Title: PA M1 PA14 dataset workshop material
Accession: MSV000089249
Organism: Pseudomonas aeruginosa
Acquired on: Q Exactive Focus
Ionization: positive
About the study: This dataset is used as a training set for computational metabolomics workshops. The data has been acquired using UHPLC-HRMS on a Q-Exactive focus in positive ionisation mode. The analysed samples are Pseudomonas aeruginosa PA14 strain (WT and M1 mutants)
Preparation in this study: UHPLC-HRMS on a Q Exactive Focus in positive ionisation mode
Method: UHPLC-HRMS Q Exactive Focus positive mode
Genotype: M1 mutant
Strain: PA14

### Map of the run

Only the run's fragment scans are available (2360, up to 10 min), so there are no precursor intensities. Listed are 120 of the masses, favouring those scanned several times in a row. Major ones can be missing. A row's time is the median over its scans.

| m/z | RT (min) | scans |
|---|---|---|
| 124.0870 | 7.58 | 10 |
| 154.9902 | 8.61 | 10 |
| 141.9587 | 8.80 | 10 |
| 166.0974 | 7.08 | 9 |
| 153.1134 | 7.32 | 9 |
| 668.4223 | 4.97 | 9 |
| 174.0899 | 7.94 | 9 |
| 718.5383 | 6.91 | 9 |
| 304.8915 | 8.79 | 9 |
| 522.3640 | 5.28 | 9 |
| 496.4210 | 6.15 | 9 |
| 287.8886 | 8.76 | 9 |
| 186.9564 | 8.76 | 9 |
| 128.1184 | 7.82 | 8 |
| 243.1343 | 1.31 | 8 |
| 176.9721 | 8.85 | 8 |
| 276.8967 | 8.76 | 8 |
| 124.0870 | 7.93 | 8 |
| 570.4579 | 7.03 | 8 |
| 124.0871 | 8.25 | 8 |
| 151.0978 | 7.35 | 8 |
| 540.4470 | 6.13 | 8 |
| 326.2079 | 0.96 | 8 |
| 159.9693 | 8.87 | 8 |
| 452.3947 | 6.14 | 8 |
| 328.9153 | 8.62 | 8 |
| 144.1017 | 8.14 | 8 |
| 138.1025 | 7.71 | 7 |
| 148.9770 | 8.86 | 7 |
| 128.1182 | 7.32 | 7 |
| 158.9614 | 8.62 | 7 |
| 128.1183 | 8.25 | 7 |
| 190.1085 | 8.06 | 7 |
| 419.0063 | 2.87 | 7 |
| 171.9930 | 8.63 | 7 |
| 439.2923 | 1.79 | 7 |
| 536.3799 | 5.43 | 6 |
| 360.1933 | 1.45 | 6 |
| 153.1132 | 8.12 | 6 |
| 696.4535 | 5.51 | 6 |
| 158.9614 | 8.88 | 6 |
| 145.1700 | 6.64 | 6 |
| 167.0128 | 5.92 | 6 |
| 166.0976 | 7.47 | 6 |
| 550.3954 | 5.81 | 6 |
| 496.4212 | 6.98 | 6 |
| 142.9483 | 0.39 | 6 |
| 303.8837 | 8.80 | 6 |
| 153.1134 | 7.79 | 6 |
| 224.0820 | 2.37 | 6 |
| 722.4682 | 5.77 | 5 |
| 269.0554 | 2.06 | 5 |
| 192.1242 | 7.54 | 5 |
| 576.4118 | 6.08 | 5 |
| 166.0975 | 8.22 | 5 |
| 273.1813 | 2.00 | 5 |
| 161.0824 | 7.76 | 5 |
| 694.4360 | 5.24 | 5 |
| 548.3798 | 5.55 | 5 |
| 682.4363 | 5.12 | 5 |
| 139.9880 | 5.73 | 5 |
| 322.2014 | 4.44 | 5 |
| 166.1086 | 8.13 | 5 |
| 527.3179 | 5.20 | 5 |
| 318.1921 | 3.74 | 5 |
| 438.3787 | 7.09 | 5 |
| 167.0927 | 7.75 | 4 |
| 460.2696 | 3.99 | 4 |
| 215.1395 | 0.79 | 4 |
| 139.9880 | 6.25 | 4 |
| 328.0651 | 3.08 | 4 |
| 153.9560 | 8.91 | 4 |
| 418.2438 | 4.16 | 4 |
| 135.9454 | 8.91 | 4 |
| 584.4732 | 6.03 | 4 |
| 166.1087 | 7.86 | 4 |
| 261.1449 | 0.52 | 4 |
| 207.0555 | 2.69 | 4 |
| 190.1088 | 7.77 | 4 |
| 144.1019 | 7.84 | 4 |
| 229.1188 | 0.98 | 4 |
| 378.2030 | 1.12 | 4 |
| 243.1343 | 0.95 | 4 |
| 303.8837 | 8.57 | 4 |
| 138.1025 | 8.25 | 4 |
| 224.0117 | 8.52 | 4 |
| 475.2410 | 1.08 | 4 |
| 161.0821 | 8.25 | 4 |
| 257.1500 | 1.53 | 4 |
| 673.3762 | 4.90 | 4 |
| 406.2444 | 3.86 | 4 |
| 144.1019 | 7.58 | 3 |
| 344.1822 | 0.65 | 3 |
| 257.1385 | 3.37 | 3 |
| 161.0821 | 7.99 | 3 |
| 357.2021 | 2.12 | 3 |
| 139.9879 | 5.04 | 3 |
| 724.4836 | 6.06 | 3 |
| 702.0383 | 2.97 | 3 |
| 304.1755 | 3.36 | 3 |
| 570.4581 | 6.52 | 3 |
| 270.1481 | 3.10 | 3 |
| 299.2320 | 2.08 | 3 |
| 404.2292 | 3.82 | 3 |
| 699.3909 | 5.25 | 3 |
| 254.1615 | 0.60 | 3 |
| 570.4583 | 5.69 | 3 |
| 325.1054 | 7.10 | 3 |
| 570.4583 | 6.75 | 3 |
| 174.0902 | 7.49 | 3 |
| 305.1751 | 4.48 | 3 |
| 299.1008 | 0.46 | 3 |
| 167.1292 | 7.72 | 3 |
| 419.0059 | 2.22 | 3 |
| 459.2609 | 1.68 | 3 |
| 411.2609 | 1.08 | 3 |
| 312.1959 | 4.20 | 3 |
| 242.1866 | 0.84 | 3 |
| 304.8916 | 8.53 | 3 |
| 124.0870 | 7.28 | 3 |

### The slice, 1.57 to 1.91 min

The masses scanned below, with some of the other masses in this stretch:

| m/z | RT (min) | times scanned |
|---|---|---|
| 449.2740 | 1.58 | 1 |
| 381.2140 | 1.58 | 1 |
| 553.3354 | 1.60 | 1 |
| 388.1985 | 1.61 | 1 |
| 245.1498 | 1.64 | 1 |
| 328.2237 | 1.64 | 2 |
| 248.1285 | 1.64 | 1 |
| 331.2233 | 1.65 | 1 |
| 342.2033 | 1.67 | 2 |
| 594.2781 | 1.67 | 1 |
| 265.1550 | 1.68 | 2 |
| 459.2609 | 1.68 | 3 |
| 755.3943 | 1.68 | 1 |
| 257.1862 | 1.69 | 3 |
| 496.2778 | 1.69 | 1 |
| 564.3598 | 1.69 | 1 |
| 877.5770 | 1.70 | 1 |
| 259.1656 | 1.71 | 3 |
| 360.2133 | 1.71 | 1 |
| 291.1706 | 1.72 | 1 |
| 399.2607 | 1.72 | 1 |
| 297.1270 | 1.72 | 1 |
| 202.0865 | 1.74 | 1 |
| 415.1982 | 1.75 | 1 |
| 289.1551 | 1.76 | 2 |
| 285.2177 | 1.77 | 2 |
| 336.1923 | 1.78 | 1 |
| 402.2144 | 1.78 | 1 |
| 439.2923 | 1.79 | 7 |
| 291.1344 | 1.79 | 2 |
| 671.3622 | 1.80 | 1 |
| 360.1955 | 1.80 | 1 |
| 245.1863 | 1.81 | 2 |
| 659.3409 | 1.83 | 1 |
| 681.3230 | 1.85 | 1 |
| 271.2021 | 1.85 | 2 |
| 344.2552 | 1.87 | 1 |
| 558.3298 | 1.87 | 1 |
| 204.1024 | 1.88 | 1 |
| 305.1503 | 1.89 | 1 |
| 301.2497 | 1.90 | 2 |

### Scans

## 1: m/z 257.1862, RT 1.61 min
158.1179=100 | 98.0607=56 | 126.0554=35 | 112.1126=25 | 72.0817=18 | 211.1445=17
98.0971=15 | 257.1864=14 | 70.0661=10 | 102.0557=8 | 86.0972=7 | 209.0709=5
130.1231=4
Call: Ion C13H25N2O3+, likely [M+H]+ of C13H24N2O3; structure open. Estimated probability 0.94. Class: Carboxylic acids and derivatives.

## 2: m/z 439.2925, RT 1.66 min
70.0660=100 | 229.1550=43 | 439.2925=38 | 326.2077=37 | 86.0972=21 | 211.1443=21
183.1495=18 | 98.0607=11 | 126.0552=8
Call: Ion C22H39N4O5+, likely [M+H]+ of C22H38N4O5; structure open. Estimated probability 1.00. Class: Polypeptides.
Candidates for C22H38N4O5 [M+H]+, with the chance of each: CC(C)CC(N)C(=O)N1CCCC1C(=O)N1CCCC1C(=O)NC(CC(C)C)C(=O)O 0.04 | CCC(C)C(NC(=O)C1CCCN1C(=O)C1CCCN1C(=O)C(N)CC(C)C)C(=O)O (in silico) 0.04 | CCC(C)C(N)C(=O)N1CCCC1C(=O)N1CCCC1C(=O)NC(C(=O)O)C(C)CC (in silico) 0.03 | CCC(C)C(N)C(=O)N1CCCC1C(=O)N1CCCC1C(=O)NC(CC(C)C)C(=O)O (in silico) 0.03 | not listed 0.86

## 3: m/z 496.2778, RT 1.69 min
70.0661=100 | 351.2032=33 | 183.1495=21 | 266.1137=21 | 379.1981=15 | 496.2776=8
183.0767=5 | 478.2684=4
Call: Ion C23H38N5O7+, likely [M+H]+ of C23H37N5O7; structure open. Estimated probability 0.94. Class: Polypeptides.
Candidates for C23H37N5O7 [M+H]+, with the chance of each: CCC(C)C(NC(=O)C1CCCN1C(=O)CNC(=O)C1CCC(=O)N1)C(=O)NC(C(=O)O)C(C)C (in silico) 0.08 | CC(C)CC(NC(=O)C1CCCN1C(=O)CNC(=O)C1CCC(=O)N1)C(=O)NC(C(=O)O)C(C)C (in silico) 0.06 | not listed 0.86

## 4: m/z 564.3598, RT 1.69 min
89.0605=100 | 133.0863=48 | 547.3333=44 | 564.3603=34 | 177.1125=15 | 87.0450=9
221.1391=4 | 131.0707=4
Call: dodecaethylene glycol, C24H50O13, [M+NH4]+, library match (level 2). SMILES OCCOCCOCCOCCOCCOCCOCCOCCOCCOCCOCCOCCO Regioisomers cannot be ruled out by MS2. Class: Organic oxygen compounds > Organooxygen compounds.

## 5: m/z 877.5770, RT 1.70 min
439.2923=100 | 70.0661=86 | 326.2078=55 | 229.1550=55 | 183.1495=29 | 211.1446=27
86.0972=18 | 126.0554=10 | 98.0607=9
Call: Ion formula C44H77N8O10+; adduct and structure open. Estimated probability 0.99. Class: Polypeptides.

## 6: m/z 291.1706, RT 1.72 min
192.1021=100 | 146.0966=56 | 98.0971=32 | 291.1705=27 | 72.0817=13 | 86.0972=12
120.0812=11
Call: Ion C16H23N2O3+, likely [M+H]+ of C16H22N2O3; structure open. Estimated probability 0.89.

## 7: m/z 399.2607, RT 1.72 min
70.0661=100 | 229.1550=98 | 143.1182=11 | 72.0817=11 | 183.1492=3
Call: Tentatively CCC(C)C(NC(=O)C1CCCN1C(=O)C(NC(=O)C(C)N)C(C)C)C(=O)O or a related isomer (C19H34N4O5, [M+H]+). Estimated probability 0.52.
Candidates for C19H34N4O5 [M+H]+, with the chance of each: CCC(C)C(NC(=O)C1CCCN1C(=O)C(NC(=O)C(C)N)C(C)C)C(=O)O 0.36 | CC(C)CC(NC(=O)C1CCCN1C(=O)C(NC(=O)C(C)N)C(C)C)C(=O)O (in silico) 0.03 | not listed 0.61

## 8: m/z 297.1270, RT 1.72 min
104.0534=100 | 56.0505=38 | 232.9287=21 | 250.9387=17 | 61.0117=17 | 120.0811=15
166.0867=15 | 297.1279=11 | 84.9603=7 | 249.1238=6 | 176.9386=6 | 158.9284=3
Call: Tentatively H-Phe-Met-OH, CSCCC(NC(=O)C(N)Cc1ccccc1)C(=O)O or a related isomer (C14H20N2O3S, [M+H]+). Estimated probability 0.68. Class: Carboxylic acids and derivatives. A better scan would help confirm this.

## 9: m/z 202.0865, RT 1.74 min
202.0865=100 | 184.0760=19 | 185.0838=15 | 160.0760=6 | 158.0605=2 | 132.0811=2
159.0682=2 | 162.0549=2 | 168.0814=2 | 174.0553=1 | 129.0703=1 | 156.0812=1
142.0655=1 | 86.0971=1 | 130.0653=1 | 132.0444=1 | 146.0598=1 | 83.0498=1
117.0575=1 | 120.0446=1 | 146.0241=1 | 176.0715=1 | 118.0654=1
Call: Level 4: C12H12NO2+.

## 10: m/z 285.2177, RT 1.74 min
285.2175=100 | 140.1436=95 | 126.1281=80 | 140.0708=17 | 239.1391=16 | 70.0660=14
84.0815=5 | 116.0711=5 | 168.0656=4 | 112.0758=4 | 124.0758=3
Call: Ion formula C15H29N2O3+; adduct and structure open. Estimated probability 0.99. Class: Carboxylic acids and derivatives.

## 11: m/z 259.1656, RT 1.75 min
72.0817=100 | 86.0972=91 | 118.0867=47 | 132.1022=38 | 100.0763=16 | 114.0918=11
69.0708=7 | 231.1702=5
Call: Ion C12H23N2O4+, likely [M+H]+ of C12H22N2O4; structure open. Estimated probability 0.99. Class: Carboxylic acids and derivatives.
Candidates for C12H22N2O4 [M+H]+, with the chance of each: CCC(C)C(NC(=O)C(NC=O)C(C)C)C(=O)O (in silico) 0.07 | CCC(C)C(NC=O)C(=O)NC(C(=O)O)C(C)C (in silico) 0.03 | not listed 0.90

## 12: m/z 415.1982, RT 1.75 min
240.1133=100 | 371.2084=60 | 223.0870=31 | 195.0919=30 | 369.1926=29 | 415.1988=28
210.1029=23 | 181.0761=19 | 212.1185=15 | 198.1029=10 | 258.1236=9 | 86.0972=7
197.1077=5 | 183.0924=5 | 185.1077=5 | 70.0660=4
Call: Ion C21H27N4O5+, likely [M+H]+ of C21H26N4O5; structure open. Estimated probability 0.95. Class: Carboxylic acids and derivatives.

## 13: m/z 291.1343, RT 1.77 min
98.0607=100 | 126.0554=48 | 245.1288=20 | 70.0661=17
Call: Ion formula C15H19N2O4+; adduct and structure open. Estimated probability 1.00. Class: Carboxylic acids and derivatives.

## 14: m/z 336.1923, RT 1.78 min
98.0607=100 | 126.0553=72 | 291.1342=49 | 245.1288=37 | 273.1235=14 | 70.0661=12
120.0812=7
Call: Ion formula C17H26N3O4+; adduct and structure open. Estimated probability 0.98.

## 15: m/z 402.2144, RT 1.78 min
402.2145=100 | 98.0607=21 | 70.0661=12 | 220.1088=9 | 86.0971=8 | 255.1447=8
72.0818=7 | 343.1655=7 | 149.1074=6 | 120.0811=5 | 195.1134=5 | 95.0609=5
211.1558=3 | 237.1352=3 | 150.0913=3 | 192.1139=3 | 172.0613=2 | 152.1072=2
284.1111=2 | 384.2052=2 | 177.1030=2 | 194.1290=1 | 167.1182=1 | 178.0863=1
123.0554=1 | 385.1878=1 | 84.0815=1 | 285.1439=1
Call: Ion C20H28N5O4+, likely [M+H]+ of C20H27N5O4; structure open. Estimated probability 0.76. Class: Carboxylic acids and derivatives.

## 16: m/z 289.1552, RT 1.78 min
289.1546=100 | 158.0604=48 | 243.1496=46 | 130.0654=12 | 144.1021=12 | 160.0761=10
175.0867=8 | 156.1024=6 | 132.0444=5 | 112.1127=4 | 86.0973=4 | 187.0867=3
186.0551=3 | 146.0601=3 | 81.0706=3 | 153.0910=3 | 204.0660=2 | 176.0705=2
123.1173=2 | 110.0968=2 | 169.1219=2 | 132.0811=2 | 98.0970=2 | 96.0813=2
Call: Ion C16H21N2O3+, likely [M+H]+ of C16H20N2O3; structure open. Estimated probability 0.82. Class: Carboxylic acids and derivatives.

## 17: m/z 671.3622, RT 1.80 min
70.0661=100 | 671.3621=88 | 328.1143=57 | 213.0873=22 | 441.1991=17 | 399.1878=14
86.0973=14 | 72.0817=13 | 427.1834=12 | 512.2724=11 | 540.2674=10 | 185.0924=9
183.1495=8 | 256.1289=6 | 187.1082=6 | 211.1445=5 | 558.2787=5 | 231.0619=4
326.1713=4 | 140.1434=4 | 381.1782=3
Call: Ion C30H51N6O11+, likely [M+H]+ of C30H50N6O11; structure open. Estimated probability 0.98.

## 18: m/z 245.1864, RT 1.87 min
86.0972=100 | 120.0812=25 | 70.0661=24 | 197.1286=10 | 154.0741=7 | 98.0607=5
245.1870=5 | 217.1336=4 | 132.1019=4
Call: Ion C12H25N2O3+, likely [M+H]+ of C12H24N2O3; structure open. Estimated probability 0.99. Class: Carboxylic acids and derivatives.
Candidates for C12H24N2O3 [M+H]+, with the chance of each: Isoleucylisoleucine, CCC(C)C(N)C(=O)NC(C(=O)O)C(C)CC 0.08 | H-Leu-Ile-OH, CCC(C)C(NC(=O)C(N)CC(C)C)C(=O)O 0.06 | Leucylleucine, CC(C)CC(N)C(=O)NC(CC(C)C)C(=O)O 0.05 | H-Ile-Leu-OH, CCC(C)C(N)C(=O)NC(CC(C)C)C(=O)O 0.04 | not listed 0.77

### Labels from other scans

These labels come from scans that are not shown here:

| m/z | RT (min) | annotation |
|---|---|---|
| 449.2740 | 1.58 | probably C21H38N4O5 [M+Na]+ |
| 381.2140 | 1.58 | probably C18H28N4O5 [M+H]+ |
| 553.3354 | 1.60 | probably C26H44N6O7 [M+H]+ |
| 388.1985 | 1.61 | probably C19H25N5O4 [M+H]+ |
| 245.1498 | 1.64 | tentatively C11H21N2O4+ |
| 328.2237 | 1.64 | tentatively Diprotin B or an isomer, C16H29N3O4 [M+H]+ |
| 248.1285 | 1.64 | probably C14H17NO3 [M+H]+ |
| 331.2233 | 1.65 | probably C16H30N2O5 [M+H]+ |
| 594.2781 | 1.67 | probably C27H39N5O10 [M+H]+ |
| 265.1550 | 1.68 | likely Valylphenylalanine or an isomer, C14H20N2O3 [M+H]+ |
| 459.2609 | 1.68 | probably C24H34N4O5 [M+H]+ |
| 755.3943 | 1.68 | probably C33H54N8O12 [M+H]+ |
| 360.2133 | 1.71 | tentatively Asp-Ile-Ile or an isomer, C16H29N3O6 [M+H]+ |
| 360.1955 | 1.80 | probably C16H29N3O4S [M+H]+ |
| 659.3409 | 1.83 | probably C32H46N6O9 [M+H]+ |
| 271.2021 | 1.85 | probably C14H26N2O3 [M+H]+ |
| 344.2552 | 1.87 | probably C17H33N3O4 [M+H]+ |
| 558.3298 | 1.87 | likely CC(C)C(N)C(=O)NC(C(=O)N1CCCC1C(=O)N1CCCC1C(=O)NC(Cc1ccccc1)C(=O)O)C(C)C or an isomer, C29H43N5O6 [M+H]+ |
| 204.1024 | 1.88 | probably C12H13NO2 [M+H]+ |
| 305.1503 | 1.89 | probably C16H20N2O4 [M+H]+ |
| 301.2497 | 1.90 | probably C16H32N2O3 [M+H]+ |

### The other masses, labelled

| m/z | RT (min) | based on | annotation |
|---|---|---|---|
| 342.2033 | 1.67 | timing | probably [M+H-H2O]+ of the molecule that gives 360.2133 (tentatively Asp-Ile-Ile or an isomer) |
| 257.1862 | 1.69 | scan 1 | probably C13H24N2O3 [M+H]+ |
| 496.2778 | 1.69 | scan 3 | probably C23H37N5O7 [M+H]+ |
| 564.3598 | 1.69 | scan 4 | putatively dodecaethylene glycol, C24H50O13 [M+NH4]+, usually a lab contaminant |
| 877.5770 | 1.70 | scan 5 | C44H77N8O10+ |
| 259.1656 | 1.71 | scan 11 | probably C12H22N2O4 [M+H]+ |
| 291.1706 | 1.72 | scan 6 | probably C16H22N2O3 [M+H]+ |
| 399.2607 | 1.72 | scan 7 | tentatively CCC(C)C(NC(=O)C1CCCN1C(=O)C(NC(=O)C(C)N)C(C)C)C(=O)O or an isomer, C19H34N4O5 [M+H]+ |
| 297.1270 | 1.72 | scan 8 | tentatively H-Phe-Met-OH or an isomer, C14H20N2O3S [M+H]+ |
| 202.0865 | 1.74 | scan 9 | C12H12NO2+ |
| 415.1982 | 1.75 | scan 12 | probably C21H26N4O5 [M+H]+ |
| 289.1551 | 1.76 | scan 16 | probably C16H20N2O3 [M+H]+ |
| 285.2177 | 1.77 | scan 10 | C15H29N2O3+ |
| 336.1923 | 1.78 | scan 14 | C17H26N3O4+ |
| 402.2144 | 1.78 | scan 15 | probably C20H27N5O4 [M+H]+ |
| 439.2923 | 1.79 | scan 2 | probably C22H38N4O5 [M+H]+ |
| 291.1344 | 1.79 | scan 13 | C15H19N2O4+ |
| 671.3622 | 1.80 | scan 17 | probably C30H50N6O11 [M+H]+ |
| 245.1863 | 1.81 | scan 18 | probably C12H24N2O3 [M+H]+ |
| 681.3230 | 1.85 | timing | probably [M+Na]+ of the molecule that gives 659.3409 (C32H46N6O9) |

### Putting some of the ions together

- At 1.71 min, 2 masses probably come from one molecule, tentatively Asp-Ile-Ile or an isomer (C16H29N3O6): 360.2133 [M+H]+ and 342.2033 [M+H-H2O]+.
- At 1.83 min, 2 masses probably come from one molecule, C32H46N6O9: 659.3409 [M+H]+ and 681.3230 [M+Na]+.